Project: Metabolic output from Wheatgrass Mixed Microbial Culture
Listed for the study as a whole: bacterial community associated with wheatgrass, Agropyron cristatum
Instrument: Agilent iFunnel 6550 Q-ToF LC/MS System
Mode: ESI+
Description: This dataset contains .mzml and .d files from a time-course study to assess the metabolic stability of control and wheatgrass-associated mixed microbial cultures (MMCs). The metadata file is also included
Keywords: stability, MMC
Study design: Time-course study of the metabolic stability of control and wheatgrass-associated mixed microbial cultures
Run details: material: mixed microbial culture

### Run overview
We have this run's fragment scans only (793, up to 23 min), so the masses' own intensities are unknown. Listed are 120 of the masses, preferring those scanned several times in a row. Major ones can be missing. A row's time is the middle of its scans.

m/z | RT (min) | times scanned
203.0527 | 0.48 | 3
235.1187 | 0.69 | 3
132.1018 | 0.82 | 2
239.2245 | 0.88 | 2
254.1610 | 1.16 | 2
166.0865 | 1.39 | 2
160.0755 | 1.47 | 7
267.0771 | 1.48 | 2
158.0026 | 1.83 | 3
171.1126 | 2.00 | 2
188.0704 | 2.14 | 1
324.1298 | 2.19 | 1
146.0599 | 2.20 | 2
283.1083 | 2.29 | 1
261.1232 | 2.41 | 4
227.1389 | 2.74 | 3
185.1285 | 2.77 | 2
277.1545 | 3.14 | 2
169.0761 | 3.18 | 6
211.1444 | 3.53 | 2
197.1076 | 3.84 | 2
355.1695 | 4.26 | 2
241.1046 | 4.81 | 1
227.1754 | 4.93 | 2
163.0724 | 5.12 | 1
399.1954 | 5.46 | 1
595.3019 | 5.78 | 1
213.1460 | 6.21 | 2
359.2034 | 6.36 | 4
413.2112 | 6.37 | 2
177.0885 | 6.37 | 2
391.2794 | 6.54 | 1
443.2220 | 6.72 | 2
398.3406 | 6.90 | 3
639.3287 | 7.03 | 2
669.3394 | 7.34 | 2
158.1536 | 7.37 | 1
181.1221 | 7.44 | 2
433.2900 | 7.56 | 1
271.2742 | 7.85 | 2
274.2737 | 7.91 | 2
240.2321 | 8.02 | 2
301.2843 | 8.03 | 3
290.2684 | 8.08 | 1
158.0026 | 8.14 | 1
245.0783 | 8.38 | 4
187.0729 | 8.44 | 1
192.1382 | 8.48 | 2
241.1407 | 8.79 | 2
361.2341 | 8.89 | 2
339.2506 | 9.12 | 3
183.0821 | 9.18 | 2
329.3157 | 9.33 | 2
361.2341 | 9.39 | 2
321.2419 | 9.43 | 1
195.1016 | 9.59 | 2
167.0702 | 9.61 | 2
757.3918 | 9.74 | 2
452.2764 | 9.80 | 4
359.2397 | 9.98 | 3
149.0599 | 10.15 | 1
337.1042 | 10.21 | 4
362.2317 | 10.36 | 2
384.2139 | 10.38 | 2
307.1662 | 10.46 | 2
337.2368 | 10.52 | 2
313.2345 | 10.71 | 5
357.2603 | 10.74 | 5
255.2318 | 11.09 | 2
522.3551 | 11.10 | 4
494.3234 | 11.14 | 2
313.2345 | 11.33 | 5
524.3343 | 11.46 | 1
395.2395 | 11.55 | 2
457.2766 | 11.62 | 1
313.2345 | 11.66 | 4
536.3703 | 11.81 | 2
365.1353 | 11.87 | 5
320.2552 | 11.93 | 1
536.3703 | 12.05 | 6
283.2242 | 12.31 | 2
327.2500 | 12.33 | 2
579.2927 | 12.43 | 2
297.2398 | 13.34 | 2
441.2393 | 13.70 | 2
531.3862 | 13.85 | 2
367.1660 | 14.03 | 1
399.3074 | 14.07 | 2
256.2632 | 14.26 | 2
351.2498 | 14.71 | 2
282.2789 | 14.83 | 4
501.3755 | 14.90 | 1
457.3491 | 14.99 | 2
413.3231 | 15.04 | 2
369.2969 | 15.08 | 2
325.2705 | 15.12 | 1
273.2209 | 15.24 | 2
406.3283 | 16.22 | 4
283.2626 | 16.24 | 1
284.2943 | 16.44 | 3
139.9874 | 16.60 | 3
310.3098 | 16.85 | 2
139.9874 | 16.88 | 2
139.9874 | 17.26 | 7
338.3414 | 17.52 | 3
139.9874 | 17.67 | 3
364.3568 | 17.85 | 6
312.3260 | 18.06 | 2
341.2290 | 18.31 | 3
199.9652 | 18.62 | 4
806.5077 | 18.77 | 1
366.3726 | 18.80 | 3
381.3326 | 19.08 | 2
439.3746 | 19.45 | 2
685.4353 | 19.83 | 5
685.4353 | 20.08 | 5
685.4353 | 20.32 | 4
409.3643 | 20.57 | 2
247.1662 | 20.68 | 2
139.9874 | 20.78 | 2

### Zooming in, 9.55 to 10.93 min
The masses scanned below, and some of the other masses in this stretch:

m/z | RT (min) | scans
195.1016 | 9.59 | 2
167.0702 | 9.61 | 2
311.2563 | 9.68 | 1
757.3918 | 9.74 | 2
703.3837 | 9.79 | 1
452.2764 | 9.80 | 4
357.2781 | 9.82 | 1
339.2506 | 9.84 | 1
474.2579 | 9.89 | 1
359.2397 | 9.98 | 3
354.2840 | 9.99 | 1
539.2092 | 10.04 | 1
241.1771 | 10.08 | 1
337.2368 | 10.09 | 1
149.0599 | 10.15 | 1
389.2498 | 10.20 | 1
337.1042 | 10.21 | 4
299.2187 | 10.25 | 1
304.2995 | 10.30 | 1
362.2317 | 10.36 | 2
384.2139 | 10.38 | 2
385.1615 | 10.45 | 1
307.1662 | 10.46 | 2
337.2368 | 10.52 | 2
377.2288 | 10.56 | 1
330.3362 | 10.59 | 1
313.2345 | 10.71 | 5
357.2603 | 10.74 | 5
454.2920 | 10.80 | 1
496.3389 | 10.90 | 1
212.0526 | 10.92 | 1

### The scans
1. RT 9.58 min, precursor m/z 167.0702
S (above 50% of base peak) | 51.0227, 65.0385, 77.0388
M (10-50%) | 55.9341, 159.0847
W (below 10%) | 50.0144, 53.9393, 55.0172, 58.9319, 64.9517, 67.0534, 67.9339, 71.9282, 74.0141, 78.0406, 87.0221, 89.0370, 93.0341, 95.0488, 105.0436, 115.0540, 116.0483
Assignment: Likely formula C9H10O3 ([M+H]+, ion C9H11O3+).
Peak formulas, by exact mass: 95.0488 C6H7O+ loss of C3H4O2; 77.0388 C6H5+ loss of C3H6O3; 65.0385 C5H5+; 55.0172 C3H3O+; 51.0227 C4H3+

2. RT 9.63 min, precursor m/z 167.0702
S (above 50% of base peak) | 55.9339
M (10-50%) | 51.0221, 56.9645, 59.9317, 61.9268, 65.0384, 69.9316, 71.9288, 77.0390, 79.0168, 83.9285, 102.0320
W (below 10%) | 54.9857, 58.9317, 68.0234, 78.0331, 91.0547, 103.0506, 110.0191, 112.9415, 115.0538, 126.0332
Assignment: Likely formula C9H10O3 ([M+H]+, ion C9H11O3+). Much of the strong signal is not assigned to this ion.

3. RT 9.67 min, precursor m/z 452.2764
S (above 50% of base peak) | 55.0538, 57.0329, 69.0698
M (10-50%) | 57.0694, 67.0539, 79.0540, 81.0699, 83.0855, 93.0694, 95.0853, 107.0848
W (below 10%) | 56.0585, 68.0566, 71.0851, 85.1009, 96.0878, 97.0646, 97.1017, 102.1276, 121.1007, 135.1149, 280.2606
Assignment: Ion formula probably C21H43NO7P+. Class: Glycerophospholipids.
Peak formulas, by exact mass: 121.1007 C9H13+; 107.0848 C8H11+; 102.1276 C6H16N+; 97.1017 C7H13+; 97.0646 C6H9O+; 95.0853 C7H11+; 93.0694 C7H9+; 85.1009 C6H13+; 83.0855 C6H11+; 81.0699 C6H9+; 79.0540 C6H7+; 71.0851 C5H11+; 69.0698 C5H9+; 67.0539 C5H7+; 57.0694 C4H9+; 57.0329 C3H5O+; 55.0538 C4H7+

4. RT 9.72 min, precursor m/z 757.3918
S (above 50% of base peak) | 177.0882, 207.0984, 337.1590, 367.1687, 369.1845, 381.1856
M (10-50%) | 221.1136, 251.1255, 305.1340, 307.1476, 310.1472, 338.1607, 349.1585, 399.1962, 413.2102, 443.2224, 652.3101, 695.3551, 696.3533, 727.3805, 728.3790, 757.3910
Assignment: Mass differences fit CH2O to 727.3805.

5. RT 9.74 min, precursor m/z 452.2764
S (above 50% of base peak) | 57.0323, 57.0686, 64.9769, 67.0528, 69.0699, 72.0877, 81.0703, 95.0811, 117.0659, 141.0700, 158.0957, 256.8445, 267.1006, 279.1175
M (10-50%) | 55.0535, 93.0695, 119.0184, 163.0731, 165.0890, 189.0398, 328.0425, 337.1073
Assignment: Ion formula probably C21H43NO7P+. A better scan would help confirm this.

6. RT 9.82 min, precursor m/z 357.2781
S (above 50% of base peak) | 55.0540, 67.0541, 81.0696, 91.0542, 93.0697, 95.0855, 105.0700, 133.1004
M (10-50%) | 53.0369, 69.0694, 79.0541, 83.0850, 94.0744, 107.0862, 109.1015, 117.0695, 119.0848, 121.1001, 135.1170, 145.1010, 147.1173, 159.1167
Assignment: Ion formula probably C24H37O2+.
Peak formulas, by exact mass: 159.1167 C12H15+; 147.1173 C11H15+; 145.1010 C11H13+; 135.1170 C10H15+; 133.1004 C10H13+; 121.1001 C9H13+; 119.0848 C9H11+; 117.0695 C9H9+; 109.1015 C8H13+; 107.0862 C8H11+; 105.0700 C8H9+; 95.0855 C7H11+; 93.0697 C7H9+; 91.0542 C7H7+; 83.0850 C6H11+; 81.0696 C6H9+; 79.0541 C6H7+; 69.0694 C5H9+; 67.0541 C5H7+; 55.0540 C4H7+

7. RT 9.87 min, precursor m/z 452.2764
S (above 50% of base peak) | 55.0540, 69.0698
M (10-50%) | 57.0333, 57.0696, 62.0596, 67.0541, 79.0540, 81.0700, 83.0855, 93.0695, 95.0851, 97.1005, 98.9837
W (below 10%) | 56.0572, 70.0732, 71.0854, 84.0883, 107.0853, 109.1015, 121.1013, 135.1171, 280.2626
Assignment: Likely formula C21H42NO7P ([M+H]+, ion C21H43NO7P+).
Peak formulas, by exact mass: 280.2626 C18H34NO+; 109.1015 C8H13+; 107.0853 C8H11+; 98.9837 H4O4P+; 97.1005 C7H13+; 95.0851 C7H11+; 93.0695 C7H9+; 83.0855 C6H11+; 81.0700 C6H9+; 79.0540 C6H7+; 71.0854 C5H11+; 69.0698 C5H9+; 67.0541 C5H7+; 62.0596 C2H8NO+; 57.0696 C4H9+; 57.0333 C3H5O+; 55.0540 C4H7+

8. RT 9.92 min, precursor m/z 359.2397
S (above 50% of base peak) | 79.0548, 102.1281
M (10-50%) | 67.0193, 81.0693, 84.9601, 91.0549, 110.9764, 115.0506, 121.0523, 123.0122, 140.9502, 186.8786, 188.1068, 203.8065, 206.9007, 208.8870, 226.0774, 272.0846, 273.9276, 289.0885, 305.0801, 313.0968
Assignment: By mass alone: 102.1281 C6H16N+, 81.0693 C6H9+, 79.0548 C6H7+.

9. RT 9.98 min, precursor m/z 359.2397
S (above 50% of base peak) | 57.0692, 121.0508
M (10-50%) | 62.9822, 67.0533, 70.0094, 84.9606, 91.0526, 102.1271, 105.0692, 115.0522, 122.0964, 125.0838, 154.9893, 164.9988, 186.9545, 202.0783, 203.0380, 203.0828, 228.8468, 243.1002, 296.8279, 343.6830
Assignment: By mass alone: 122.0964 C8H12N+, 121.0508 C5H5N4+, 105.0692 C8H9+, 102.1271 C6H16N+, 57.0692 C4H9+.

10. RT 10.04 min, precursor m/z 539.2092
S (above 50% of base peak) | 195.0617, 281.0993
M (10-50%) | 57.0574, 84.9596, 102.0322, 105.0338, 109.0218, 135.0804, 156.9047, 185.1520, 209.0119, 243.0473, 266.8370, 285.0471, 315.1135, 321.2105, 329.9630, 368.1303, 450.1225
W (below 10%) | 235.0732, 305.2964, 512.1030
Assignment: By mass alone: 135.0804 C9H11O+.

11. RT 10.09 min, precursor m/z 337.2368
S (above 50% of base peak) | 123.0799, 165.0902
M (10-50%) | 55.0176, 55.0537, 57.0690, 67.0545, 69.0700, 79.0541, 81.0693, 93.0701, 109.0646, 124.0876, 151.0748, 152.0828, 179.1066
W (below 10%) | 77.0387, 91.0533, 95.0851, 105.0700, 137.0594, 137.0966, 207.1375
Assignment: Composition C20H33O4+; not identified further.
Peak formulas, by exact mass: 207.1375 C13H19O2+; 179.1066 C11H15O2+; 165.0902 C10H13O2+; 152.0828 C9H12O2+•; 151.0748 C9H11O2+; 137.0966 C9H13O+; 137.0594 C8H9O2+; 123.0799 C8H11O+; 109.0646 C7H9O+; 105.0700 C8H9+; 95.0851 C7H11+; 93.0701 C7H9+; 91.0533 C7H7+; 81.0693 C6H9+; 79.0541 C6H7+; 77.0387 C6H5+; 69.0700 C5H9+; 67.0545 C5H7+; 57.0690 C4H9+; 55.0537 C4H7+; 55.0176 C3H3O+

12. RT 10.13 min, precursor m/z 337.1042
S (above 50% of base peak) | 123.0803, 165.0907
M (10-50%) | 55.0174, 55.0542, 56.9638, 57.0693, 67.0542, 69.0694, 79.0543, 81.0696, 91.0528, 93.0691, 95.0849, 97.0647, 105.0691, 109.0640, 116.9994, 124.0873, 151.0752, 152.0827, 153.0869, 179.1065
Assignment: Ion formula probably C18H18NaO5+. The call may need more than this one scan.
Peak formulas, by exact mass: 179.1065 C11H15O2+; 165.0907 C10H13O2+; 152.0827 C9H12O2+•; 151.0752 C9H11O2+; 123.0803 C8H11O+; 109.0640 C7H9O+; 105.0691 C8H9+; 97.0647 C6H9O+; 95.0849 C7H11+; 93.0691 C7H9+; 81.0696 C6H9+; 79.0543 C6H7+; 69.0694 C5H9+; 67.0542 C5H7+; 57.0693 C4H9+; 55.0542 C4H7+; 55.0174 C3H3O+

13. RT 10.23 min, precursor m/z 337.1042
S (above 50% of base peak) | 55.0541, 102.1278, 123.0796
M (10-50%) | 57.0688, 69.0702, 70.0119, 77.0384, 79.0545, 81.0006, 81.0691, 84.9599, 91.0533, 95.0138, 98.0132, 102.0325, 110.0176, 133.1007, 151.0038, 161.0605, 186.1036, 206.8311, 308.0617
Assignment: Ion formula probably C18H18NaO5+.

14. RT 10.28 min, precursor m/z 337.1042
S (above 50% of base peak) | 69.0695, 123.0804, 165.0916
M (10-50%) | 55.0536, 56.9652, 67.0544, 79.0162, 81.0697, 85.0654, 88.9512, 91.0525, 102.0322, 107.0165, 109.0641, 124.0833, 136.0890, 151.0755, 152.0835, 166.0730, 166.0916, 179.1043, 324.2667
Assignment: By mass alone: 165.0916 C10H13O2+, 151.0755 C9H11O2+, 123.0804 C8H11O+, 85.0654 C5H9O+, 81.0697 C6H9+, 69.0695 C5H9+, 67.0544 C5H7+, 55.0536 C4H7+.

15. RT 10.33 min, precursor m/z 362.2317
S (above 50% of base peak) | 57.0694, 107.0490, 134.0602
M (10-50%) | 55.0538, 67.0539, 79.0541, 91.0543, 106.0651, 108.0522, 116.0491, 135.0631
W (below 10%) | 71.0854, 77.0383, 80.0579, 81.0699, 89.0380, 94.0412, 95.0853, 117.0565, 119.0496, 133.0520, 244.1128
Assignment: Ion formula probably C21H32NO4+. A better scan would help confirm this.
Peak formulas, by exact mass: 134.0602 C8H8NO+; 119.0496 C8H7O+; 116.0491 C8H6N+; 107.0490 C7H7O+; 106.0651 C7H8N+; 95.0853 C7H11+; 91.0543 C7H7+; 81.0699 C6H9+; 79.0541 C6H7+; 77.0383 C6H5+; 71.0854 C5H11+; 67.0539 C5H7+; 57.0694 C4H9+; 55.0538 C4H7+

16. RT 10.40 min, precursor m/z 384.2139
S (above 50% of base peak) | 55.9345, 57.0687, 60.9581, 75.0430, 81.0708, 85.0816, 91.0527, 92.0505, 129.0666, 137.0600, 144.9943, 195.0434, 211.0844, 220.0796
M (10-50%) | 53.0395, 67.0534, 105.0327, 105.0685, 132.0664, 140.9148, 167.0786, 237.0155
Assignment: Ion formula probably C21H31NNaO4+. This ion alone may not settle the call.

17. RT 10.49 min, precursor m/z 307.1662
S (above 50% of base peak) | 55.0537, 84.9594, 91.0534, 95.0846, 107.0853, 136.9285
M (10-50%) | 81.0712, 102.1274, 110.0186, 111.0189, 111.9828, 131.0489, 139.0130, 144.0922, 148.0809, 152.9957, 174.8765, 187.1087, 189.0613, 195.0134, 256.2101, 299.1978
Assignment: Ion formula probably C19H24NaO2+. Much of the strong signal is not assigned to this ion.

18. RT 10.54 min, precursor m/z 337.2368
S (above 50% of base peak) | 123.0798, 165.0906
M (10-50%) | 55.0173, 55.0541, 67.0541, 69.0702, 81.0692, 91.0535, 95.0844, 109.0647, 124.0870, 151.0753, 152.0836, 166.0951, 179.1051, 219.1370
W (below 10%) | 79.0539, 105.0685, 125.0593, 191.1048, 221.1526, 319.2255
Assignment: Composition C20H33O4+; not identified further.
Peak formulas, by exact mass: 319.2255 C20H31O3+ loss of H2O; 221.1526 C14H21O2+; 219.1370 C14H19O2+; 165.0906 C10H13O2+; 152.0836 C9H12O2+•; 151.0753 C9H11O2+; 125.0593 C7H9O2+; 123.0798 C8H11O+; 109.0647 C7H9O+; 91.0535 C7H7+; 81.0692 C6H9+; 79.0539 C6H7+; 69.0702 C5H9+; 67.0541 C5H7+; 55.0541 C4H7+; 55.0173 C3H3O+

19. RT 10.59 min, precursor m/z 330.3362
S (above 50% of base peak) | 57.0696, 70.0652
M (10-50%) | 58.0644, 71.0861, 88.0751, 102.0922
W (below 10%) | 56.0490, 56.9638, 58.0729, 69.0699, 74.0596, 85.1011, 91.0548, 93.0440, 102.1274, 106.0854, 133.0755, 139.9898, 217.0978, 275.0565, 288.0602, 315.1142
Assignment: Composition C20H44NO2+; not identified further.
Peak formulas, by exact mass: 85.1011 C6H13+; 71.0861 C5H11+; 69.0699 C5H9+; 57.0696 C4H9+

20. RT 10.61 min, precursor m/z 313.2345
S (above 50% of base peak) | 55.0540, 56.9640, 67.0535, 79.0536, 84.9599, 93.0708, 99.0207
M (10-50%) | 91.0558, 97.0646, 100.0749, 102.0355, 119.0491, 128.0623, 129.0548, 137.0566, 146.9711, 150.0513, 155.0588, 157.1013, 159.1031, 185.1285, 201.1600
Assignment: By mass alone: 97.0646 C6H9O+, 79.0536 C6H7+, 67.0535 C5H7+, 55.0540 C4H7+.

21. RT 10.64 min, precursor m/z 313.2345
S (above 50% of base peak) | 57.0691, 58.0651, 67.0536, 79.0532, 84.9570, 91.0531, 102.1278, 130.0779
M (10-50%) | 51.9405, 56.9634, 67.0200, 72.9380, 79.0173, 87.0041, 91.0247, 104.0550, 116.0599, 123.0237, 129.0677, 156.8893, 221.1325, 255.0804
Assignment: By mass alone: 102.1278 C6H16N+, 79.0173 C5H3O+, 67.0536 C5H7+, 58.0651 C3H8N+, 57.0691 C4H9+.

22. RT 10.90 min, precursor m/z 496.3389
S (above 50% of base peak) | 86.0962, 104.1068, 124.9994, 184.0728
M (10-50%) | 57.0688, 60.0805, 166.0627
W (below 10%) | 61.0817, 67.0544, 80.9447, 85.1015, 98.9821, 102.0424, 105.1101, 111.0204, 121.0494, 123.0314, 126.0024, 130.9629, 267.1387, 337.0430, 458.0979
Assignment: lysophosphatidylcholine; LPC 16:0; C24H50NO7P; [M+H]+.
Peak formulas, by exact mass: 184.0728 C5H15NO4P+; 166.0627 C5H13NO3P+; 124.9994 C2H6O4P+; 121.0494 C4H9O4+; 111.0204 C2H8O3P+; 104.1068 C5H14NO+; 86.0962 C5H12N+; 85.1015 C6H13+; 67.0544 C5H7+; 60.0805 C3H10N+; 57.0688 C4H9+

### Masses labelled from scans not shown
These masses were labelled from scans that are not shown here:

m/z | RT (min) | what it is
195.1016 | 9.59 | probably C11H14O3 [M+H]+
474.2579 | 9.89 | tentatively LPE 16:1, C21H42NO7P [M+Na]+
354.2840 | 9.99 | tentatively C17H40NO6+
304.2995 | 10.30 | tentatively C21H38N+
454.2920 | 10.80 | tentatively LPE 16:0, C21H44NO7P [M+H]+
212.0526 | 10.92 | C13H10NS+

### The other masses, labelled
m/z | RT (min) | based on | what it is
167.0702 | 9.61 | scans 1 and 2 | probably C9H10O3 [M+H]+
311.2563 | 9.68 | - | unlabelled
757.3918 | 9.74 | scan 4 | unlabelled
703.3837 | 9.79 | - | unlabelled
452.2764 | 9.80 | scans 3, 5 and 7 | probably C21H42NO7P [M+H]+
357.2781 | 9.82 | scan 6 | tentatively C24H37O2+
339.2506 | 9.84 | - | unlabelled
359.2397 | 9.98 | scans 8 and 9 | unlabelled
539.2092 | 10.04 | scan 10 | unlabelled
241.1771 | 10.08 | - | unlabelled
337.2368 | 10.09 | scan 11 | C20H33O4+
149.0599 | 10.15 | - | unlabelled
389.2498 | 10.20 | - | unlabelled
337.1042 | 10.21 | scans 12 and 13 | tentatively C18H18NaO5+
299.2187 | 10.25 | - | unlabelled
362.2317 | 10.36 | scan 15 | tentatively C21H32NO4+
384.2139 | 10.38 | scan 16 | tentatively C21H31NNaO4+
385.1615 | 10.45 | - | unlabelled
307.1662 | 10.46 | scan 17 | tentatively C19H24NaO2+ (the spectrum may be mixed)
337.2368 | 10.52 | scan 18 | C20H33O4+
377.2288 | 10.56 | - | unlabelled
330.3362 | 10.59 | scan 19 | C20H44NO2+
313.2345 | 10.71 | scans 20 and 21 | unlabelled
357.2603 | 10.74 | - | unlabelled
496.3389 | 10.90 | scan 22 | LPC 16:0, C24H50NO7P [M+H]+